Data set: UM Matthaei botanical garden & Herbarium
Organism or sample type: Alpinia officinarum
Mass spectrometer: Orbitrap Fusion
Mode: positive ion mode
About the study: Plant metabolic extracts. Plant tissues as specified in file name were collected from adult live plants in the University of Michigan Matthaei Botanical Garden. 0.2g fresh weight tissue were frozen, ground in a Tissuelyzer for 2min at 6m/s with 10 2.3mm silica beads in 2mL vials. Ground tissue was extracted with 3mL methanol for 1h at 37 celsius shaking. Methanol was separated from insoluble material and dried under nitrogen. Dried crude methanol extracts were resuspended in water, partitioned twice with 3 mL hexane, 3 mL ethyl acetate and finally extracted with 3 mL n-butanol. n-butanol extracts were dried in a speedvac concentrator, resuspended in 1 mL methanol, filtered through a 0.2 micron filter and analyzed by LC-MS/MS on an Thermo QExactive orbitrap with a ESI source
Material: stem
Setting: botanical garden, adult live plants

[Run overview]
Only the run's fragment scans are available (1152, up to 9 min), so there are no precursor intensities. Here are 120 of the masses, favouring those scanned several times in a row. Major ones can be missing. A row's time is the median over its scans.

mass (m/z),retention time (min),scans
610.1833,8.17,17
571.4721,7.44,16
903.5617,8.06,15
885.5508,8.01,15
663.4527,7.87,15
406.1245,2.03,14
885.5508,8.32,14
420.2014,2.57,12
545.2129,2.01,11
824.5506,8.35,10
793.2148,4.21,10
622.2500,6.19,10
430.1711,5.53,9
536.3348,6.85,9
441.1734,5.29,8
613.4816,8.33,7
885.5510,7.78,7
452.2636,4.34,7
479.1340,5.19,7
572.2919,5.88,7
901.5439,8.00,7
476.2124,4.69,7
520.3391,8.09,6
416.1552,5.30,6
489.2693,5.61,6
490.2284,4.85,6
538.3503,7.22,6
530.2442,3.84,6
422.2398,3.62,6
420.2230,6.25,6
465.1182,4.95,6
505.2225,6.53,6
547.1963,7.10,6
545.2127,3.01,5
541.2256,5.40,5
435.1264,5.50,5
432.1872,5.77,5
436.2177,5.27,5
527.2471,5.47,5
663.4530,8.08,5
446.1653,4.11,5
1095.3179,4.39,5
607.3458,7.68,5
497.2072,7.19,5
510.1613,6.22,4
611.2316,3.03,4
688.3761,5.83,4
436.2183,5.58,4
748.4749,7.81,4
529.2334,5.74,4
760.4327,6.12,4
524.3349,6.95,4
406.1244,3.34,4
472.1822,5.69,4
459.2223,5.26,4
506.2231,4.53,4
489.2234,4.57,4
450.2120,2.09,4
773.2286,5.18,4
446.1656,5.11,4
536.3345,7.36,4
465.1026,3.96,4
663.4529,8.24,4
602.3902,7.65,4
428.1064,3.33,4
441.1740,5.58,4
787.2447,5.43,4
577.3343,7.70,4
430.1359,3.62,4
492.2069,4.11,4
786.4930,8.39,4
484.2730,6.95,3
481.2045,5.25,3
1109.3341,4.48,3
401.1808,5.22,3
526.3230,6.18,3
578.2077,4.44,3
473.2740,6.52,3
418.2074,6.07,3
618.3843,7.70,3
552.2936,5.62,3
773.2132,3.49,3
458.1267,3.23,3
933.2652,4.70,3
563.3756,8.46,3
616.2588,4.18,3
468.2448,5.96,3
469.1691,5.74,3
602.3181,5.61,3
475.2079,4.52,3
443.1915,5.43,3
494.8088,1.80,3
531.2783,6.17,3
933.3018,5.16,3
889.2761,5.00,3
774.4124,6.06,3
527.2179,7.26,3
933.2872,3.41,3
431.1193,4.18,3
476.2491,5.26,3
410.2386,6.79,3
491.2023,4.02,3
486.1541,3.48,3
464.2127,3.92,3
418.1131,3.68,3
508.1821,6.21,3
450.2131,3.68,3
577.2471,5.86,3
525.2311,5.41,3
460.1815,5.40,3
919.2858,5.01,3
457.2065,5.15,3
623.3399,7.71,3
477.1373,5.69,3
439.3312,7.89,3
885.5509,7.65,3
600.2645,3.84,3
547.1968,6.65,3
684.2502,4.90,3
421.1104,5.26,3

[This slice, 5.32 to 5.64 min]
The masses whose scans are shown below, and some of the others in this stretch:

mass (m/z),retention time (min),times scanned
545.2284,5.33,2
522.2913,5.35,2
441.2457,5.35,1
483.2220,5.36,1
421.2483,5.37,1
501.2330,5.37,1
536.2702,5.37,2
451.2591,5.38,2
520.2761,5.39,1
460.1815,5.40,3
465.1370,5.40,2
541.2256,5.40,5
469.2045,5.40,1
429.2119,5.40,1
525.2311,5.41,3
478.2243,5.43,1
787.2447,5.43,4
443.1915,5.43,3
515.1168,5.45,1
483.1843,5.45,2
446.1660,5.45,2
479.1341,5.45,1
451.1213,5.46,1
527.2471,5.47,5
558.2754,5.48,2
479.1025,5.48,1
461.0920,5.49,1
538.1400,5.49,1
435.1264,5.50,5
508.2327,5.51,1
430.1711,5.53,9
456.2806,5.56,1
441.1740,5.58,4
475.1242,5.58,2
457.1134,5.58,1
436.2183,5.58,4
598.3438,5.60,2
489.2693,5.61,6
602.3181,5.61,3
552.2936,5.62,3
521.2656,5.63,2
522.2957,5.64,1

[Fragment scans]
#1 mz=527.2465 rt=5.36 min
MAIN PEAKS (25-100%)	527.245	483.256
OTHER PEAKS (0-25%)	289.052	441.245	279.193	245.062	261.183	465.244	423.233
Likely formula C24H40O11 ([M+Na]+, ion C24H40NaO11+). (p = 0.76).
Peaks:
- 527.245 precursor
- 483.256 C23H40NaO9+ loss of CO2
- 441.245 C21H38NaO8+ loss of C3H2O3
- 289.052 C9H14NaO9+
- 279.193 C15H28NaO3+
- 245.062 C8H14NaO7+

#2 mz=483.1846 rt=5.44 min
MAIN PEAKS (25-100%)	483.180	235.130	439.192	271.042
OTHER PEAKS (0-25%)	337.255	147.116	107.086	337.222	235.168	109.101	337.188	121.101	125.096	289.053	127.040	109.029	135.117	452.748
Small ions: 147.116 C11H15+, 135.117 C10H15+, 127.040 C6H7O3+, 125.096 C8H13O+, 121.101 C9H13+, 109.101 C8H13+, 109.029 C6H5O2+, 107.086 C8H11+.

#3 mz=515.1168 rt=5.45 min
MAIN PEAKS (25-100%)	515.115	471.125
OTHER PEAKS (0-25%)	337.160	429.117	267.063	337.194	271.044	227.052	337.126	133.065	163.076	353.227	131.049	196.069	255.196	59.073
Likely formula C23H24O12 ([M+Na]+, ion C23H24NaO12+). (p = 0.91).
Peaks:
- 515.115 precursor
- 471.125 C22H24NaO10+ loss of CO2
- 271.044 C11H11O8+
- 267.063 C14H12NaO4+
- 227.052 C8H12NaO6+
- 163.076 C10H11O2+
- 133.065 C9H9O+
- 131.049 C9H7O+
Chance of each structure for C23H24O12 [M+Na]+:
- O=C(O)CC(=O)OCC1OC(Oc2c(O)cc(O)cc2C=Cc2ccc(O)cc2)C(O)C(O)C1O (in silico) (0.15)
- COc1cc(C=Cc2ccc(OC3OC(COC(=O)CC(=O)O)C(O)C(O)C3O)cc2)oc(=O)c1 (0.09)
- other (0.76)

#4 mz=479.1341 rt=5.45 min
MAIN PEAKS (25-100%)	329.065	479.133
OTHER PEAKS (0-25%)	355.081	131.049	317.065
Candidate ion formulas, none certain: C26H23O9+ 0.47.

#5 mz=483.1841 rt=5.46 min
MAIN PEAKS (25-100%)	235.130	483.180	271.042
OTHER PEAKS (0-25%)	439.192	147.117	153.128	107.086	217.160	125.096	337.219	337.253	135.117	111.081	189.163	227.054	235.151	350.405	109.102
Small ions: 153.128 C10H17O+, 147.117 C11H15+, 135.117 C10H15+, 125.096 C8H13O+, 107.086 C8H11+. Candidate ion formulas, none certain: C21H32NaO11+ 0.09.

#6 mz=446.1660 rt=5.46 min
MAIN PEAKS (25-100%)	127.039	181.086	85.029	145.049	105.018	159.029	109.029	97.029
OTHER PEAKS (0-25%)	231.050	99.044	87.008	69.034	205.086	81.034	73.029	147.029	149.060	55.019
Likely formula C19H24O11 ([M+NH4]+, ion C19H28NO11+). (p = 1.00). Class: Organooxygen compounds.
Peaks:
- 231.050 C9H11O7+
- 205.086 C12H13O3+
- 181.086 C10H13O3+
- 159.029 C6H7O5+
- 149.060 C9H9O2+
- 147.029 C5H7O5+
- 145.049 C6H9O4+
- 127.039 C6H7O3+
- 109.029 C6H5O2+
- 105.018 C3H5O4+
- 99.044 C5H7O2+
- 97.029 C5H5O2+
- 87.008 C3H3O3+
- 85.029 C4H5O2+
- 81.034 C5H5O+
- 73.029 C3H5O2+
- 69.034 C4H5O+
- 55.019 C3H3O+
Chance of each structure for C19H24O11 [M+NH4]+:
- C=CCc1cc(OC)c(O)c(OC2OC(COC(=O)CC(=O)O)C(O)C(O)C2O)c1 (in silico) (0.11)
- other (0.89)

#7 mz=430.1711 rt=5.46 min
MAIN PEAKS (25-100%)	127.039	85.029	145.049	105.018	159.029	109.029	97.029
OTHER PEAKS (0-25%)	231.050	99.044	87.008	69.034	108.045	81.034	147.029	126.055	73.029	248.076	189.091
[M+NH4]+ of C19H24O10; a weak lead is C=CCc1ccc(OC2OC(COC(=O)CC(=O)O)C(O)C(O)C2O)c(OC)c1 or something close to it. (p = 0.50).
Peaks:
- 248.076 C9H14NO7+
- 231.050 C9H11O7+
- 189.091 C12H13O2+
- 159.029 C6H7O5+
- 147.029 C5H7O5+
- 145.049 C6H9O4+
- 127.039 C6H7O3+
- 109.029 C6H5O2+
- 105.018 C3H5O4+
- 99.044 C5H7O2+
- 97.029 C5H5O2+
- 87.008 C3H3O3+
- 85.029 C4H5O2+
- 81.034 C5H5O+
- 73.029 C3H5O2+
- 69.034 C4H5O+
Chance of each structure for C19H24O10 [M+NH4]+:
- C=CCc1ccc(OC2OC(COC(=O)CC(=O)O)C(O)C(O)C2O)c(OC)c1 (0.26)
- other (0.74)

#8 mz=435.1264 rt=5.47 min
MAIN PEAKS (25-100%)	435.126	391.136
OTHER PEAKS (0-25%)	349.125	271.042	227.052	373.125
Elutes with scan 7, and the two masses fit one molecule, C19H24O10, as [M+NH4]+ there and [M+Na]+ here. The ion is then C19H24NaO10+.
Peaks:
- 435.126 precursor
- 391.136 C18H24NaO8+ loss of CO2
- 349.125 C16H22NaO7+ loss of C3H2O3
- 271.042 C9H12NaO8+
- 227.052 C8H12NaO6+
Chance of each structure for C19H24O10 [M+Na]+:
- C=CCc1ccc(OC2OC(COC(=O)CC(=O)O)C(O)C(O)C2O)c(OC)c1 (0.45)
- other (0.55)

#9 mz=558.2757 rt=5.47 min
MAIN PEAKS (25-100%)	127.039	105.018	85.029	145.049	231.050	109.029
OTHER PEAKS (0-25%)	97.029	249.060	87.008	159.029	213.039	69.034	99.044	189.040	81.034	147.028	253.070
Likely formula C23H40O14 ([M+NH4]+, ion C23H44NO14+). (p = 0.98).
Peaks:
- 249.060 C9H13O8+
- 231.050 C9H11O7+
- 213.039 C9H9O6+
- 189.040 C7H9O6+
- 159.029 C6H7O5+
- 145.049 C6H9O4+
- 127.039 C6H7O3+
- 109.029 C6H5O2+
- 105.018 C3H5O4+
- 99.044 C5H7O2+
- 97.029 C5H5O2+
- 87.008 C3H3O3+
- 85.029 C4H5O2+
- 81.034 C5H5O+
- 69.034 C4H5O+

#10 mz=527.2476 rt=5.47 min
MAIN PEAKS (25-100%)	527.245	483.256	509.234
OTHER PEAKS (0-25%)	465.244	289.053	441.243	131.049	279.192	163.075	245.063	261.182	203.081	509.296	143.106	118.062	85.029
Likely formula C24H40O11 ([M+Na]+, ion C24H40NaO11+). (p = 0.72).
Peaks:
- 527.245 precursor
- 509.234 C24H38NaO10+ loss of H2O
- 483.256 C23H40NaO9+ loss of CO2
- 289.053 C9H14NaO9+
- 279.192 C15H28NaO3+
- 261.182 C15H26NaO2+
- 245.063 C8H14NaO7+
- 163.075 C10H11O2+
- 143.106 C8H15O2+
- 131.049 C9H7O+
- 85.029 C4H5O2+

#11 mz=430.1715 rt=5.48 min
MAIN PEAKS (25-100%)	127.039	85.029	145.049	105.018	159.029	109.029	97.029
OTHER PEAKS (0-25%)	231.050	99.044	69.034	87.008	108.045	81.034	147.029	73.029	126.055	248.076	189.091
[M+NH4]+ of C19H24O10; a weak lead is C=CCc1ccc(OC2OC(COC(=O)CC(=O)O)C(O)C(O)C2O)c(OC)c1 or something close to it. (p = 0.50).
Peaks:
- 248.076 C9H14NO7+
- 231.050 C9H11O7+
- 189.091 C12H13O2+
- 159.029 C6H7O5+
- 147.029 C5H7O5+
- 145.049 C6H9O4+
- 127.039 C6H7O3+
- 109.029 C6H5O2+
- 105.018 C3H5O4+
- 99.044 C5H7O2+
- 97.029 C5H5O2+
- 87.008 C3H3O3+
- 85.029 C4H5O2+
- 81.034 C5H5O+
- 73.029 C3H5O2+
- 69.034 C4H5O+
Chance of each structure for C19H24O10 [M+NH4]+:
- C=CCc1ccc(OC2OC(COC(=O)CC(=O)O)C(O)C(O)C2O)c(OC)c1 (0.26)
- other (0.74)

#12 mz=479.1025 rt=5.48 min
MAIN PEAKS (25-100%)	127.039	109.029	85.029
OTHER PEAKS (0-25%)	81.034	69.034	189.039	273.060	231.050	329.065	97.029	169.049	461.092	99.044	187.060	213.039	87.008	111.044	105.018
Tentative composition C18H23O15+. (p = 0.77).
Peaks:
- 461.092 C18H21O14+ loss of H2O
- 329.065 C17H13O7+
- 273.060 C11H13O8+
- 231.050 C9H11O7+
- 213.039 C9H9O6+
- 189.039 C7H9O6+
- 187.060 C8H11O5+
- 169.049 C8H9O4+
- 127.039 C6H7O3+
- 111.044 C6H7O2+
- 109.029 C6H5O2+
- 105.018 C3H5O4+
- 99.044 C5H7O2+
- 97.029 C5H5O2+
- 87.008 C3H3O3+
- 85.029 C4H5O2+
- 81.034 C5H5O+
- 69.034 C4H5O+

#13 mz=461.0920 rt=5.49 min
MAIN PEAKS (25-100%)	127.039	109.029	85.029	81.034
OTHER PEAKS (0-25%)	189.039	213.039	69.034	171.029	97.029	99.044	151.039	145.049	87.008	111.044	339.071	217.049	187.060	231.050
Tentative composition C18H21O14+. (p = 0.75).
Peaks:
- 339.071 C15H15O9+
- 231.050 C9H11O7+
- 217.049 C12H9O4+
- 213.039 C9H9O6+
- 189.039 C7H9O6+
- 187.060 C8H11O5+
- 171.029 C7H7O5+
- 151.039 C8H7O3+
- 145.049 C6H9O4+
- 127.039 C6H7O3+
- 111.044 C6H7O2+
- 109.029 C6H5O2+
- 99.044 C5H7O2+
- 97.029 C5H5O2+
- 87.008 C3H3O3+
- 85.029 C4H5O2+
- 81.034 C5H5O+
- 69.034 C4H5O+

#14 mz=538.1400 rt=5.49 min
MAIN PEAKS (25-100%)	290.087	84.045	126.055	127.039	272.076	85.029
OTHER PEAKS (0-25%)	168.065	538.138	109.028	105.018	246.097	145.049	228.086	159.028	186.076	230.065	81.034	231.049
Tentative composition C20H28NO16+. (p = 0.75).
Peaks:
- 538.138 precursor
- 290.087 C11H16NO8+
- 272.076 C11H14NO7+
- 246.097 C10H16NO6+
- 231.049 C9H11O7+
- 230.065 C9H12NO6+
- 228.086 C10H14NO5+
- 186.076 C8H12NO4+
- 168.065 C8H10NO3+
- 159.028 C6H7O5+
- 145.049 C6H9O4+
- 127.039 C6H7O3+
- 126.055 C6H8NO2+
- 109.028 C6H5O2+
- 105.018 C3H5O4+
- 85.029 C4H5O2+
- 84.045 C4H6NO+
- 81.034 C5H5O+

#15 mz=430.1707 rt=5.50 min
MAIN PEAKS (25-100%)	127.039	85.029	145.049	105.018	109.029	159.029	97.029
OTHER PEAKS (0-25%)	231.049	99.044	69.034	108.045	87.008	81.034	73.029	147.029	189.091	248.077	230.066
[M+NH4]+ of C19H24O10; a weak lead is C=CCc1ccc(OC2OC(COC(=O)CC(=O)O)C(O)C(O)C2O)c(OC)c1 or something close to it. (p = 0.50).
Peaks:
- 248.077 C9H14NO7+
- 231.049 C9H11O7+
- 230.066 C9H12NO6+
- 189.091 C12H13O2+
- 159.029 C6H7O5+
- 147.029 C5H7O5+
- 145.049 C6H9O4+
- 127.039 C6H7O3+
- 109.029 C6H5O2+
- 105.018 C3H5O4+
- 99.044 C5H7O2+
- 97.029 C5H5O2+
- 87.008 C3H3O3+
- 85.029 C4H5O2+
- 81.034 C5H5O+
- 73.029 C3H5O2+
- 69.034 C4H5O+
Chance of each structure for C19H24O10 [M+NH4]+:
- C=CCc1ccc(OC2OC(COC(=O)CC(=O)O)C(O)C(O)C2O)c(OC)c1 (0.26)
- other (0.74)

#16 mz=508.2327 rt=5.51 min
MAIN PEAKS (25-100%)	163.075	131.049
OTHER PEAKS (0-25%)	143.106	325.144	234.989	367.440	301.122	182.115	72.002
Candidate ion formulas, none certain: C29H34NO7+ 0.84. Top candidate: [M+H]+ of C29H33NO7. Under C29H34NO7+: assigned product ions: 325.144 C20H21O4+, 301.122 C21H17O2+, 163.075 C10H11O2+, 143.106 C8H15O2+, 131.049 C9H7O+.

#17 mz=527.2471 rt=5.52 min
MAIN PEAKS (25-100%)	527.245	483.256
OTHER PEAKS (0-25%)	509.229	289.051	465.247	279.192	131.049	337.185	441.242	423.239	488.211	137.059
Likely formula C24H40O11 ([M+Na]+, ion C24H40NaO11+). (p = 0.72).
Peaks:
- 527.245 precursor
- 483.256 C23H40NaO9+ loss of CO2
- 465.247 C23H38NaO8+ loss of CH2O3
- 423.239 C23H35O7+
- 337.185 C15H29O8+
- 137.059 C8H9O2+
- 131.049 C9H7O+

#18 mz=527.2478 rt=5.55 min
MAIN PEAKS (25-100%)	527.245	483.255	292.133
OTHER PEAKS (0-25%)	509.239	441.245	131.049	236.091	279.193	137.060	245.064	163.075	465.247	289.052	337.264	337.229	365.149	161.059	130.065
Tentative composition C24H40NaO11+. A better scan would help confirm this. (p = 0.89).
Peaks:
- 527.245 precursor
- 483.255 C23H40NaO9+ loss of CO2
- 465.247 C23H38NaO8+ loss of CH2O3
- 441.245 C21H38NaO8+ loss of C3H2O3
- 279.193 C15H28NaO3+
- 245.064 C8H14NaO7+
- 163.075 C10H11O2+
- 161.059 C10H9O2+
- 137.060 C8H9O2+
- 131.049 C9H7O+

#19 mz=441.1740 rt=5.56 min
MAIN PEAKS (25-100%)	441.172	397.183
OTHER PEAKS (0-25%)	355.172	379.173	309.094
Likely formula C19H30O10 ([M+Na]+, ion C19H30NaO10+). (p = 0.97).
Peaks:
- 441.172 precursor
- 397.183 C18H30NaO8+ loss of CO2
- 355.172 C16H28NaO7+ loss of C3H2O3

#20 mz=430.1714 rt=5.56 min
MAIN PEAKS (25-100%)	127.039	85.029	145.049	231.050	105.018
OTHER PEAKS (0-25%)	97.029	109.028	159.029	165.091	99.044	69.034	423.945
Likely formula C19H24O10 ([M+NH4]+, ion C19H28NO10+). (p = 0.96).
Peaks:
- 231.050 C9H11O7+
- 165.091 C10H13O2+
- 159.029 C6H7O5+
- 145.049 C6H9O4+
- 127.039 C6H7O3+
- 109.028 C6H5O2+
- 105.018 C3H5O4+
- 99.044 C5H7O2+
- 97.029 C5H5O2+
- 85.029 C4H5O2+
- 69.034 C4H5O+
Chance of each structure for C19H24O10 [M+NH4]+:
- C=CCc1ccc(OC2OC(COC(=O)CC(=O)O)C(O)C(O)C2O)c(OC)c1 (0.26)
- other (0.74)

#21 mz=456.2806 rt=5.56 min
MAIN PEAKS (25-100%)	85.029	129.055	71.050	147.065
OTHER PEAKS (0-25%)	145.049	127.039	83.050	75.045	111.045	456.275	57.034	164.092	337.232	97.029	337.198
[M+NH4]+ of C20H38O10; a weak lead is CCCCCCCCOC1OC(COC2OC(C)C(O)C(O)C2O)C(O)C(O)C1O or something close to it. (p = 0.50). Class: Fatty Acyls.
Peaks:
- 456.275 precursor
- 164.092 C6H14NO4+
- 147.065 C6H11O4+
- 145.049 C6H9O4+
- 129.055 C6H9O3+
- 127.039 C6H7O3+
- 111.045 C6H7O2+
- 85.029 C4H5O2+
- 83.050 C5H7O+
- 75.045 C3H7O2+
- 71.050 C4H7O+
- 57.034 C3H5O+
Chance of each structure for C20H38O10 [M+NH4]+:
- CCCCCCCCOC1OC(COC2OC(C)C(O)C(O)C2O)C(O)C(O)C1O (0.07)
- CCCCCCCCOC1OC(CO)C(O)C(O)C1OC1OC(C)C(O)C(O)C1O (0.04)
- CCCCCCCCOC1OC(CO)C(O)C(OC2OC(C)C(O)C(O)C2O)C1O (0.03)
- other (0.86)

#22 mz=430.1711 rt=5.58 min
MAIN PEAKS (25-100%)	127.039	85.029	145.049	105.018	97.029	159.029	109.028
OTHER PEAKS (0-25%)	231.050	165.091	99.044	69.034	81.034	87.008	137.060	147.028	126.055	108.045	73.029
[M+NH4]+ of C19H24O10; a weak lead is C=CCc1ccc(OC2OC(COC(=O)CC(=O)O)C(O)C(O)C2O)c(OC)c1 or something close to it. (p = 0.50).
Peaks:
- 231.050 C9H11O7+
- 165.091 C10H13O2+
- 159.029 C6H7O5+
- 147.028 C5H7O5+
- 145.049 C6H9O4+
- 137.060 C8H9O2+
- 127.039 C6H7O3+
- 109.028 C6H5O2+
- 105.018 C3H5O4+
- 99.044 C5H7O2+
- 97.029 C5H5O2+
- 87.008 C3H3O3+
- 85.029 C4H5O2+
- 81.034 C5H5O+
- 73.029 C3H5O2+
- 69.034 C4H5O+
Chance of each structure for C19H24O10 [M+NH4]+:
- C=CCc1ccc(OC2OC(COC(=O)CC(=O)O)C(O)C(O)C2O)c(OC)c1 (0.26)
- other (0.74)

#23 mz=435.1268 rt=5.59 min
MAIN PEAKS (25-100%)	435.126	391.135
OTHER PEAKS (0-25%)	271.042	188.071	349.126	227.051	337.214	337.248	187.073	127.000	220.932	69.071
Elutes with scan 7, and the two masses fit one molecule, C19H24O10, as [M+NH4]+ there and [M+Na]+ here. So this ion is probably C19H24NaO10+.
Peaks:
- 435.126 precursor
- 391.135 C18H24NaO8+ loss of CO2
- 349.126 C16H22NaO7+ loss of C3H2O3
- 271.042 C9H12NaO8+
- 187.073 C10H12NaO2+
- 127.000 C3H4NaO4+
- 69.071 C5H9+
Chance of each structure for C19H24O10 [M+Na]+:
- C=CCc1ccc(OC2OC(COC(=O)CC(=O)O)C(O)C(O)C2O)c(OC)c1 (0.45)
- other (0.55)

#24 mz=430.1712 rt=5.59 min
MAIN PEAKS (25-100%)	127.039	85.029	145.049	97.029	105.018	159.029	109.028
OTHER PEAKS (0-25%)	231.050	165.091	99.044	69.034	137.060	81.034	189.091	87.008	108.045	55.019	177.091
[M+NH4]+ of C19H24O10; a weak lead is C=CCc1ccc(OC2OC(COC(=O)CC(=O)O)C(O)C(O)C2O)c(OC)c1 or something close to it. (p = 0.50).
Peaks:
- 231.050 C9H11O7+
- 189.091 C12H13O2+
- 177.091 C11H13O2+
- 165.091 C10H13O2+
- 159.029 C6H7O5+
- 145.049 C6H9O4+
- 137.060 C8H9O2+
- 127.039 C6H7O3+
- 109.028 C6H5O2+
- 105.018 C3H5O4+
- 99.044 C5H7O2+
- 97.029 C5H5O2+
- 87.008 C3H3O3+
- 85.029 C4H5O2+
- 81.034 C5H5O+
- 69.034 C4H5O+
- 55.019 C3H3O+
Chance of each structure for C19H24O10 [M+NH4]+:
- C=CCc1ccc(OC2OC(COC(=O)CC(=O)O)C(O)C(O)C2O)c(OC)c1 (0.26)
- other (0.74)

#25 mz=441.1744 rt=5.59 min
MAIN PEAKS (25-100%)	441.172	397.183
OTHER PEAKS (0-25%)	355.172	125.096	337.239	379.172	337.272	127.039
Likely formula C19H30O10 ([M+Na]+, ion C19H30NaO10+). (p = 0.96).
Peaks:
- 441.172 precursor
- 397.183 C18H30NaO8+ loss of CO2
- 355.172 C16H28NaO7+ loss of C3H2O3
- 125.096 C8H13O+

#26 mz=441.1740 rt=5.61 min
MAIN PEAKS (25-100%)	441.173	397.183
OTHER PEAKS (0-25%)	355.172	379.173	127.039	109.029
Likely formula C19H30O10 ([M+Na]+, ion C19H30NaO10+). (p = 0.96).
Peaks:
- 441.173 precursor
- 397.183 C18H30NaO8+ loss of CO2
- 379.173 C18H28NaO7+ loss of CH2O3
- 355.172 C16H28NaO7+ loss of C3H2O3
- 127.039 C6H7O3+

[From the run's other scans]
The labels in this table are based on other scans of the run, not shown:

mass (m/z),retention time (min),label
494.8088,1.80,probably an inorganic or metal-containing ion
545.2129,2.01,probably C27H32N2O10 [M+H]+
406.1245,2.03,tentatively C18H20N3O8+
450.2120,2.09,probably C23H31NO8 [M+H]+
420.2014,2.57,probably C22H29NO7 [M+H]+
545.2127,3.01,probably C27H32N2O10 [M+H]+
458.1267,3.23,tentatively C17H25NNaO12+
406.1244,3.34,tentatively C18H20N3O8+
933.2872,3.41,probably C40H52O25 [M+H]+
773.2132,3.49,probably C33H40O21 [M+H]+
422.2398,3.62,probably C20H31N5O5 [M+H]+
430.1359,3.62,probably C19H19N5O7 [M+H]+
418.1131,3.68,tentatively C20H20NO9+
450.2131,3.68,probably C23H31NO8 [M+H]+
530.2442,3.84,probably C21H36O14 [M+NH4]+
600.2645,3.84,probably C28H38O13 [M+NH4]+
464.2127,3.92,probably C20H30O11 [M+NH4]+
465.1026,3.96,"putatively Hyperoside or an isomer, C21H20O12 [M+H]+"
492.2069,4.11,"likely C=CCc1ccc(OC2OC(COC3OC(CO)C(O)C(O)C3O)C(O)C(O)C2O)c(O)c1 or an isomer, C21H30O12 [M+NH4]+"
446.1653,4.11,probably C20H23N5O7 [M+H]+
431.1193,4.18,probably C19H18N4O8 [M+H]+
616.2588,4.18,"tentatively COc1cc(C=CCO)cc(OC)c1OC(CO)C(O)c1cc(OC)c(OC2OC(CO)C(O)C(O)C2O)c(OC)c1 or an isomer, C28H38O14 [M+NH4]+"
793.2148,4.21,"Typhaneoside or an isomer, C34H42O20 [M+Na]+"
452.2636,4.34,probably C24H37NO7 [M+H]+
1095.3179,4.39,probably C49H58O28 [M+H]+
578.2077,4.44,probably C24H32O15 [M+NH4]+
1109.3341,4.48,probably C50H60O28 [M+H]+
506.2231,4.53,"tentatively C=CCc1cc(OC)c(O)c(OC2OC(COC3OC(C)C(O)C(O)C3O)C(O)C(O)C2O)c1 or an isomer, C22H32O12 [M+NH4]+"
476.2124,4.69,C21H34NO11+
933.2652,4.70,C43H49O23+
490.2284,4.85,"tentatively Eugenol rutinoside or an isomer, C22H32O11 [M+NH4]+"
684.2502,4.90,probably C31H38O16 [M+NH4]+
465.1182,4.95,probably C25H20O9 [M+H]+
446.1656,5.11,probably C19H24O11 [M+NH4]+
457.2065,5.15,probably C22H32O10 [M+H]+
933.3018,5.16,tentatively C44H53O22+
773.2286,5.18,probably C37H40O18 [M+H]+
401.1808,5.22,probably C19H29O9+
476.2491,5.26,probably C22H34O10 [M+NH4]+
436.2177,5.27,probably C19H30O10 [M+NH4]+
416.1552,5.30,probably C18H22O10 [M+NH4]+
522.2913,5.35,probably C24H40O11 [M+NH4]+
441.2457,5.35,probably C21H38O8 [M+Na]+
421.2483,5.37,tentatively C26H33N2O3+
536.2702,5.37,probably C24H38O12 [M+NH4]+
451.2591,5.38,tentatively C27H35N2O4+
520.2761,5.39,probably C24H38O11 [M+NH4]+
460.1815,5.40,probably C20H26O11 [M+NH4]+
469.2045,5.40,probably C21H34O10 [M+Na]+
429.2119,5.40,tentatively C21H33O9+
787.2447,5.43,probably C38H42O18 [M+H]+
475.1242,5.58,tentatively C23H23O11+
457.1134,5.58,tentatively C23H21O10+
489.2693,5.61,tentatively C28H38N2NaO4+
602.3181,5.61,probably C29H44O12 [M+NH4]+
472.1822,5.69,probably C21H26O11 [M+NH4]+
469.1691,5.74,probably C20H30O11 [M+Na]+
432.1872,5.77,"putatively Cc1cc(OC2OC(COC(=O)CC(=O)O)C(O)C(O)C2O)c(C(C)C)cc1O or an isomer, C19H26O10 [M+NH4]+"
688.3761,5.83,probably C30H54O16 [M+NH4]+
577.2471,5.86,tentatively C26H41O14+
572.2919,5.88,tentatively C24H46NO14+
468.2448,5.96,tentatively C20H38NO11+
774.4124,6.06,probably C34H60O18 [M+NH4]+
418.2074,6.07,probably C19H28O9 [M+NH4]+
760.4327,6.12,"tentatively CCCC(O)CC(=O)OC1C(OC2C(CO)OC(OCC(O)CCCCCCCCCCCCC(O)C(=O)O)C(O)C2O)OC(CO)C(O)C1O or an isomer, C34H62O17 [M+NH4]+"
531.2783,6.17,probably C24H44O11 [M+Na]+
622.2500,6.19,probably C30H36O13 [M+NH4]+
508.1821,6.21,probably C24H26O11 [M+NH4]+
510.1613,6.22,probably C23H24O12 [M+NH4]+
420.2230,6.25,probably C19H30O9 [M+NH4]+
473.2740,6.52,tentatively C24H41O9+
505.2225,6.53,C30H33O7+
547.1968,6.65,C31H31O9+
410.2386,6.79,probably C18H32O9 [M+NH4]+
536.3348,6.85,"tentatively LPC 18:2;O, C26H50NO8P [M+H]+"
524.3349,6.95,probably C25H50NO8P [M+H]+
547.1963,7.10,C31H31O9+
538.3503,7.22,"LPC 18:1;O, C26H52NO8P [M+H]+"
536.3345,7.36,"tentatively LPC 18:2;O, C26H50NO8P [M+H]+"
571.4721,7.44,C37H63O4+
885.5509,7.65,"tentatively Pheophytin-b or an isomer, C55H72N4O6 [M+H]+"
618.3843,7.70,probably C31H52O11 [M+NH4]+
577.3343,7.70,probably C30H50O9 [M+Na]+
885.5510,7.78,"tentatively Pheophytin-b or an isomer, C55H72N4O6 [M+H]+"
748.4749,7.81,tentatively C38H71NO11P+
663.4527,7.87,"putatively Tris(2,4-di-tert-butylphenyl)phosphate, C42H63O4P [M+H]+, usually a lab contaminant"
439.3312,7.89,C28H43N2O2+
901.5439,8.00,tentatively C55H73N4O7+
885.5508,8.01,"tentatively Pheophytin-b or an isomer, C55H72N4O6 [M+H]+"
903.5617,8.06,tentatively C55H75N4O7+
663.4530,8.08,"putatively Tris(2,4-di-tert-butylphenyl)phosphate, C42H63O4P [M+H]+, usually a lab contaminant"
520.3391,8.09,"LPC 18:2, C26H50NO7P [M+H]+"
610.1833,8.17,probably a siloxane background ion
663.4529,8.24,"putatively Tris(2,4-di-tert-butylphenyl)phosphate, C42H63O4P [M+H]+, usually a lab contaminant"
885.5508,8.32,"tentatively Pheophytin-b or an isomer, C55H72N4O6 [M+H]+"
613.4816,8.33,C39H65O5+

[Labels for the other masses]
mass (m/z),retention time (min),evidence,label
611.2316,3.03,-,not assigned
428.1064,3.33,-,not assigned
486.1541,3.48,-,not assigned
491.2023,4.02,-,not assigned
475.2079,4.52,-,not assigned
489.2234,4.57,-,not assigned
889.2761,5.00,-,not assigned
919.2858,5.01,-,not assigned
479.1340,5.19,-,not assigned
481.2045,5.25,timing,probably [M+Na]+ of the molecule that gives 476.2491 (C22H34O10)
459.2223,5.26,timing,probably [M+H]+ of the molecule that gives 476.2491 (C22H34O10)
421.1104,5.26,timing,probably [M+Na]+ of the molecule that gives 416.1552 (C18H22O10)
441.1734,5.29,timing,probably [M+Na]+ of the molecule that gives 436.2177 (C19H30O10)
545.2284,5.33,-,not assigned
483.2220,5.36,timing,probably [M+H-2H2O]+ of the molecule that gives 536.2702 (C24H38O12)
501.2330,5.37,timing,probably [M+H-H2O]+ of the molecule that gives 536.2702 (C24H38O12)
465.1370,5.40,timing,probably [M+Na]+ of the molecule that gives 460.1815 (C20H26O11)
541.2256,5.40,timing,probably [M+Na]+ of the molecule that gives 536.2702 (C24H38O12)
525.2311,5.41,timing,probably [M+Na]+ of the molecule that gives 520.2761 (C24H38O11)
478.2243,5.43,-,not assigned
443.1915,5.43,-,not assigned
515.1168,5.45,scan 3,probably C23H24O12 [M+Na]+
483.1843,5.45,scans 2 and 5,not assigned
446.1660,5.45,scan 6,probably C19H24O11 [M+NH4]+
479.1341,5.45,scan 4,not assigned
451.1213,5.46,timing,probably [M+Na]+ of the molecule that gives 446.1660 (C19H24O11)
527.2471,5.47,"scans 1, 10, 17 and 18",probably C24H40O11 [M+Na]+
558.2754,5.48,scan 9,probably C23H40O14 [M+NH4]+
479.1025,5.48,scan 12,tentatively C18H23O15+
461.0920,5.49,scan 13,tentatively C18H21O14+
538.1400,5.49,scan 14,tentatively C20H28NO16+
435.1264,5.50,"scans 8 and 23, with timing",probably [M+Na]+ of the molecule that gives 430.1711 (C19H24O10)
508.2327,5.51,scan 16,not assigned
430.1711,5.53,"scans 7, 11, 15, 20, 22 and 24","tentatively C=CCc1ccc(OC2OC(COC(=O)CC(=O)O)C(O)C(O)C2O)c(OC)c1 or an isomer, C19H24O10 [M+NH4]+"
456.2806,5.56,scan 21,"tentatively CCCCCCCCOC1OC(COC2OC(C)C(O)C(O)C2O)C(O)C(O)C1O or an isomer, C20H38O10 [M+NH4]+"
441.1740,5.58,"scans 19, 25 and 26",probably C19H30O10 [M+Na]+
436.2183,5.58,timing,probably [M+NH4]+ of the molecule that gives 441.1740 (C19H30O10)
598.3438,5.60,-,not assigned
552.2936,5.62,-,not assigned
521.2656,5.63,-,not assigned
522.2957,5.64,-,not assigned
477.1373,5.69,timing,probably [M+Na]+ of the molecule that gives 472.1822 (C21H26O11)
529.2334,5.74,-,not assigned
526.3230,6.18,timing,probably [M+NH4]+ of the molecule that gives 531.2783 (C24H44O11)
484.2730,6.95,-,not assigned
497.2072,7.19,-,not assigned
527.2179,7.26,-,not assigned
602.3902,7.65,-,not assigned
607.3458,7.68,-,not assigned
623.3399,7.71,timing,probably [M+Na]+ of the molecule that gives 618.3843 (C31H52O11)
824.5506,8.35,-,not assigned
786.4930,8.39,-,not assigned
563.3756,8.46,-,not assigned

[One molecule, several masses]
- At 5.26 min, 3 masses probably come from one molecule, C22H34O10: 476.2491 [M+NH4]+, 459.2223 [M+H]+ and 481.2045 [M+Na]+.
- At 5.27 min, 2 masses probably come from one molecule, C19H30O10: 436.2177 [M+NH4]+ and 441.1734 [M+Na]+.
- At 5.30 min, 2 masses probably come from one molecule, C18H22O10: 416.1552 [M+NH4]+ and 421.1104 [M+Na]+.
- At 5.37 min, 4 masses probably come from one molecule, C24H38O12: 536.2702 [M+NH4]+, 541.2256 [M+Na]+, 501.2330 [M+H-H2O]+ and 483.2220 [M+H-2H2O]+.
- At 5.39 min, 2 masses probably come from one molecule, C24H38O11: 520.2761 [M+NH4]+ and 525.2311 [M+Na]+.
- At 5.40 min, 2 masses probably come from one molecule, C20H26O11: 460.1815 [M+NH4]+ and 465.1370 [M+Na]+.
- At 5.45 min, 2 masses probably come from one molecule, C19H24O11: 446.1660 [M+NH4]+ and 451.1213 [M+Na]+.
- At 5.53 min, 2 masses probably come from one molecule, tentatively C=CCc1ccc(OC2OC(COC(=O)CC(=O)O)C(O)C(O)C2O)c(OC)c1 or an isomer (C19H24O10): 430.1711 [M+NH4]+ and 435.1264 [M+Na]+.
- At 5.58 min, 2 masses probably come from one molecule, C19H30O10: 441.1740 [M+Na]+ and 436.2183 [M+NH4]+.
- At 5.69 min, 2 masses probably come from one molecule, C21H26O11: 472.1822 [M+NH4]+ and 477.1373 [M+Na]+.
- At 6.17 min, 2 masses probably come from one molecule, C24H44O11: 531.2783 [M+Na]+ and 526.3230 [M+NH4]+.
- At 7.70 min, 2 masses probably come from one molecule, C31H52O11: 618.3843 [M+NH4]+ and 623.3399 [M+Na]+.